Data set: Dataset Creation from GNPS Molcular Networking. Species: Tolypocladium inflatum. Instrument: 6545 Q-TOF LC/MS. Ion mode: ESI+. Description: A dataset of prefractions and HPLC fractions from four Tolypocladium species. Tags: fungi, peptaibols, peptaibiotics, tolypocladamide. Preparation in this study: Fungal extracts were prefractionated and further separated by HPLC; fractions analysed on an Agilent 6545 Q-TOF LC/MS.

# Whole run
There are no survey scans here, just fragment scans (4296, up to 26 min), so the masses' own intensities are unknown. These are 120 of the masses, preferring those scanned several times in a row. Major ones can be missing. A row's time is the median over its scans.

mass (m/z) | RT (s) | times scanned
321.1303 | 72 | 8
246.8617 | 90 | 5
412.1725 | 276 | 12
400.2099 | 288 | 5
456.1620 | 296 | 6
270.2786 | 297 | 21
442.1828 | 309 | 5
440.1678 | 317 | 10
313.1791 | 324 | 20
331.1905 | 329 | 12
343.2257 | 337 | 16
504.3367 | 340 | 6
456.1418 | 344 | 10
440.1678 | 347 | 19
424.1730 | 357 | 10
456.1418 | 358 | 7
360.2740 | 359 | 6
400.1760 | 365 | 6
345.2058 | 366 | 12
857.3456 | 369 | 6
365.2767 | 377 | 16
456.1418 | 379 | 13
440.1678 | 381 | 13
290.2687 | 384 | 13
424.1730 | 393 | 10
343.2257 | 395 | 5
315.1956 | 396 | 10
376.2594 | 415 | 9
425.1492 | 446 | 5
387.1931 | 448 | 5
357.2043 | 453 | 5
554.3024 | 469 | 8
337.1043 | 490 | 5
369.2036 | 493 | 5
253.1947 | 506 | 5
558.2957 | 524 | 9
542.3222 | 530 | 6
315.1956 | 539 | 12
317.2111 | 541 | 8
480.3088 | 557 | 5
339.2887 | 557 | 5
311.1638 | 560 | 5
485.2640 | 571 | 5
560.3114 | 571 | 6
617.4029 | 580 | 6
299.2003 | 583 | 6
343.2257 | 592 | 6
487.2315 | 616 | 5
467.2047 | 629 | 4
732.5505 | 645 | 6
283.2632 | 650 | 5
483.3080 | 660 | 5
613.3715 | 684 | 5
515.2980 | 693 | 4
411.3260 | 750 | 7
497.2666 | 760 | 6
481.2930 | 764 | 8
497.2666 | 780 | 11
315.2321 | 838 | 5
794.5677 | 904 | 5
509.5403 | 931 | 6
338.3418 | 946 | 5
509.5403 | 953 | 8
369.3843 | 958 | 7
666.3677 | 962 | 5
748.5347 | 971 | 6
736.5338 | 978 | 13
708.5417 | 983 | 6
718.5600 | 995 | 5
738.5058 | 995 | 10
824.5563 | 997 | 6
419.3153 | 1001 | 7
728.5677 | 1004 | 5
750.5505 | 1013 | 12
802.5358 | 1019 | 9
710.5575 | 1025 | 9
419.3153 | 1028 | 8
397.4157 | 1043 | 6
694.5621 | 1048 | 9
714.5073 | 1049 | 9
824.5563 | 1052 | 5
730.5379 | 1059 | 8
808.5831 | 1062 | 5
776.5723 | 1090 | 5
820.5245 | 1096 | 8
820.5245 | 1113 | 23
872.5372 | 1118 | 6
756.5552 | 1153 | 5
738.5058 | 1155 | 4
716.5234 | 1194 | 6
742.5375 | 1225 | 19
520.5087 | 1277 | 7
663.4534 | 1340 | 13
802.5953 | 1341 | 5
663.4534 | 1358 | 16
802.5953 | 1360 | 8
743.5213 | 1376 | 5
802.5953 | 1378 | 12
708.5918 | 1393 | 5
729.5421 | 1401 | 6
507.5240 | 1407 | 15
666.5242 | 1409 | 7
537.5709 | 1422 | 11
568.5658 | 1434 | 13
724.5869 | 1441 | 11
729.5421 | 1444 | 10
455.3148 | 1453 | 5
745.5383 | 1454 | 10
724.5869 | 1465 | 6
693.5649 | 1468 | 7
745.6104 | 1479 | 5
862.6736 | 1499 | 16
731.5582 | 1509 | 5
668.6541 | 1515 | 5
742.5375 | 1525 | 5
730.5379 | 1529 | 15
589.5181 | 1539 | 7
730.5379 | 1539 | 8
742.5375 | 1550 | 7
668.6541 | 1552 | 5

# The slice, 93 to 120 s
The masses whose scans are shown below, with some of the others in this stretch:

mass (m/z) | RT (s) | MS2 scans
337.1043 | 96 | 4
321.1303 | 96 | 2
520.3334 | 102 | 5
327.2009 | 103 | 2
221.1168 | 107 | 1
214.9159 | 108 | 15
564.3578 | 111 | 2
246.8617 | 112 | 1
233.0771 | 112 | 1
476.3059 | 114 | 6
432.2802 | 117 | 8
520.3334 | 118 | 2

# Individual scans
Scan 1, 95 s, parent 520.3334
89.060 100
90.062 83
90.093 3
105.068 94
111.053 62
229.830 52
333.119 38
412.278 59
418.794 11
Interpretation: Likely undecaethylene glycol, OCCOCCOCCOCCOCCOCCOCCOCCOCCOCCOCCO (C22H46O12, [M+NH4]+). Much of the strong signal is not assigned to this ion.

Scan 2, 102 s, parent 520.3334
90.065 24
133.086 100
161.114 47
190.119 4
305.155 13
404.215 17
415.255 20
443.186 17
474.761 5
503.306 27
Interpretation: Likely undecaethylene glycol, OCCOCCOCCOCCOCCOCCOCCOCCOCCOCCOCCO (C22H46O12, [M+NH4]+). Estimated probability 0.85. Class: Organooxygen compounds.
Peaks:
133.086: C6H13O3+
415.255: C18H39O10+ (loss of C4H11NO2)
503.306: C22H47O12+ (loss of NH3)
Chance of each structure for C22H46O12 [M+NH4]+:
undecaethylene glycol, OCCOCCOCCOCCOCCOCCOCCOCCOCCOCCOCCO 0.85
none of these 0.15

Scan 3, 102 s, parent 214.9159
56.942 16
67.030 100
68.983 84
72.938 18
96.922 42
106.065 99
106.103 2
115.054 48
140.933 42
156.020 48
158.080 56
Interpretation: Reads as inorganic or metal-containing ion. This scan alone may not settle the call. Estimated probability 0.78.

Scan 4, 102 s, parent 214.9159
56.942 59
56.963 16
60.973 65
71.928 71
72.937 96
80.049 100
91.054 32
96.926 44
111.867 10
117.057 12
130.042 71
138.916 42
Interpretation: Reads as inorganic or metal-containing ion. Estimated probability 0.65.

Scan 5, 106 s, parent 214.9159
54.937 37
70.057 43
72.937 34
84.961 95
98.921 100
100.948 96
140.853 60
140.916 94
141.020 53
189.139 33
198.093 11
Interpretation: Reads as inorganic or metal-containing ion. Estimated probability 0.65.

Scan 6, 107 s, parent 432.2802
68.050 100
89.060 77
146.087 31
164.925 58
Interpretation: Ion formula probably C18H42NO10+. This scan alone may not settle the call. Estimated probability 0.81.
Peaks:
68.050: C4H6N+
89.060: C4H9O2+

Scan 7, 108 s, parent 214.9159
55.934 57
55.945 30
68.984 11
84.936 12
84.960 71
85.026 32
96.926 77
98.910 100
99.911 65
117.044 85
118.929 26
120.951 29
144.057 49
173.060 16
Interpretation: Reads as inorganic or metal-containing ion. Estimated probability 0.65.

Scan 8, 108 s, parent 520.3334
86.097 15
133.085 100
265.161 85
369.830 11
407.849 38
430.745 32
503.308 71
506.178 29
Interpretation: Ion formula probably C22H50NO12+.

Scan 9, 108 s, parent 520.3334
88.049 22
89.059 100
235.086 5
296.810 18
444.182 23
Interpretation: Likely undecaethylene glycol, OCCOCCOCCOCCOCCOCCOCCOCCOCCOCCOCCO (C22H46O12, [M+NH4]+). Estimated probability 0.89. Class: Organooxygen compounds.
Peaks:
89.059: C4H9O2+
Chance of each structure for C22H46O12 [M+NH4]+:
undecaethylene glycol, OCCOCCOCCOCCOCCOCCOCCOCCOCCOCCOCCO 0.89
none of these 0.11

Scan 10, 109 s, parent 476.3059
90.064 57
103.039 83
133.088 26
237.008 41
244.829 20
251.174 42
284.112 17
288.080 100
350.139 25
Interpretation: Ion formula probably C20H46NO11+. This scan alone may not settle the call. Much of the strong signal is not assigned to this ion.

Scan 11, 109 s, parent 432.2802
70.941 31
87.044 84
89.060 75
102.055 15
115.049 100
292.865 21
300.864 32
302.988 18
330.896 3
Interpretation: Ion formula probably C18H42NO10+. This scan alone may not settle the call. Much of the strong signal is not assigned to this ion.

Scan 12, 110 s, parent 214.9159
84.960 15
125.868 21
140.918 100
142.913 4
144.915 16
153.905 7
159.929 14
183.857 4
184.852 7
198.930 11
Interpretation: Reads as inorganic or metal-containing ion. Estimated probability 0.80.

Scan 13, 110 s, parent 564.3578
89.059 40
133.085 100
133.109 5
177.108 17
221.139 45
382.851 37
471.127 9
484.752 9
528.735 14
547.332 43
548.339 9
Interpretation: C24H50O13, seen as [M+NH4]+; assigned to dodecaethylene glycol, OCCOCCOCCOCCOCCOCCOCCOCCOCCOCCOCCOCCO. Estimated probability 0.91. Class: Organooxygen compounds.
Peaks:
89.059: C4H9O2+
133.085: C6H13O3+
221.139: C10H21O5+
547.332: C24H51O13+ (loss of NH3)
Chance of each structure for C24H50O13 [M+NH4]+:
dodecaethylene glycol, OCCOCCOCCOCCOCCOCCOCCOCCOCCOCCOCCOCCO 0.91
none of these 0.09

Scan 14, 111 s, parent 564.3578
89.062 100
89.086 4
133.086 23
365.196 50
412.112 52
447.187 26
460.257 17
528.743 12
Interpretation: Composition C24H54NO13+; not identified further. This scan alone may not settle the call. Much of the strong signal is not assigned to this ion.

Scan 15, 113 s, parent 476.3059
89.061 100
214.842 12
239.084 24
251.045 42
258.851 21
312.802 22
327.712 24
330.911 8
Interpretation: Ion formula probably C20H46NO11+. This scan alone may not settle the call.

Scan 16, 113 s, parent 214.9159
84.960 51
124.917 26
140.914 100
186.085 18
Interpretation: Reads as inorganic or metal-containing ion. Estimated probability 0.80.

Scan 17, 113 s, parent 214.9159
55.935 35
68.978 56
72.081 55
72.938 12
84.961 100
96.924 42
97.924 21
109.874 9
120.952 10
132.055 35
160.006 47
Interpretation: Reads as inorganic or metal-containing ion. Estimated probability 0.65.

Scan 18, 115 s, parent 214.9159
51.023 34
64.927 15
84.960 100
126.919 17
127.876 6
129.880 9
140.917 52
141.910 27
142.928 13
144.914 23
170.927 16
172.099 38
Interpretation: Reads as inorganic or metal-containing ion. Estimated probability 0.65.

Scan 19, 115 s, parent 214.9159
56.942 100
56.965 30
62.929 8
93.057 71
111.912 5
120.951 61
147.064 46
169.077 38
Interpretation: Reads as inorganic or metal-containing ion. This scan alone may not settle the call. Estimated probability 0.78.

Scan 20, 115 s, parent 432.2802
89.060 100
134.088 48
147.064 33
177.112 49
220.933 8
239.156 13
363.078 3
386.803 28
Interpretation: Ion formula probably C18H42NO10+. This scan alone may not settle the call. Estimated probability 0.81.
Peaks:
89.060: C4H9O2+
147.064: C6H11O4+
177.112: C8H17O4+

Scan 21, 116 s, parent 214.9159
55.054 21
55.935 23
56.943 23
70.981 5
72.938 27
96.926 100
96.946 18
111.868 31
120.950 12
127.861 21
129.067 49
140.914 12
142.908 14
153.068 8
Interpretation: Reads as inorganic or metal-containing ion. Estimated probability 0.65.

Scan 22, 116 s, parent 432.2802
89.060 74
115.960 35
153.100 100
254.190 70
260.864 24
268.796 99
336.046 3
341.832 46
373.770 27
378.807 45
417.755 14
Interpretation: Composition C18H42NO10+; not identified further. This scan alone may not settle the call. Much of the strong signal is not assigned to this ion.

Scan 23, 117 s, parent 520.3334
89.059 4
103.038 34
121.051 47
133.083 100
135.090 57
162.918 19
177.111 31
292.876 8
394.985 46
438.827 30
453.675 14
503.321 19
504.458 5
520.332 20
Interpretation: Ion formula probably C22H50NO12+. Much of the strong signal is not assigned to this ion.

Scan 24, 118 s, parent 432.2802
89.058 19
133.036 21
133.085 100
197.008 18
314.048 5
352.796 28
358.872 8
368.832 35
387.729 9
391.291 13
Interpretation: Composition C18H42NO10+; not identified further. This scan alone may not settle the call.

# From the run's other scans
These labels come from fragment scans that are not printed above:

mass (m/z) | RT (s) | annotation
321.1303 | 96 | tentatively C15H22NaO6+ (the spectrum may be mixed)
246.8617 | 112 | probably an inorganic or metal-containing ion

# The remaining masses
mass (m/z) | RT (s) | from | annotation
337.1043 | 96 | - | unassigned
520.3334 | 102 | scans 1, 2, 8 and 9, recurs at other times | likely undecaethylene glycol, C22H46O12 [M+NH4]+ (the spectrum may be mixed), usually a lab contaminant (perhaps background, or a peak's tail)
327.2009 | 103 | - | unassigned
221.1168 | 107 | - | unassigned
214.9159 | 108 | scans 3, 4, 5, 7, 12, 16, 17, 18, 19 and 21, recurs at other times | probably an inorganic or metal-containing ion (perhaps background, or a peak's tail)
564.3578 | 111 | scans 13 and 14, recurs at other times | dodecaethylene glycol, C24H50O13 [M+NH4]+, usually a lab contaminant (perhaps background, or a peak's tail)
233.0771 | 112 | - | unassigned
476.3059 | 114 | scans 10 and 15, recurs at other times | tentatively C20H46NO11+ (the spectrum may be mixed) (perhaps background, or a peak's tail)
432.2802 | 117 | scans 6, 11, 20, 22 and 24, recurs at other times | tentatively C18H42NO10+ (perhaps background, or a peak's tail)
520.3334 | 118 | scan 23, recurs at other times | tentatively C22H50NO12+ (the spectrum may be mixed) (perhaps background, or a peak's tail)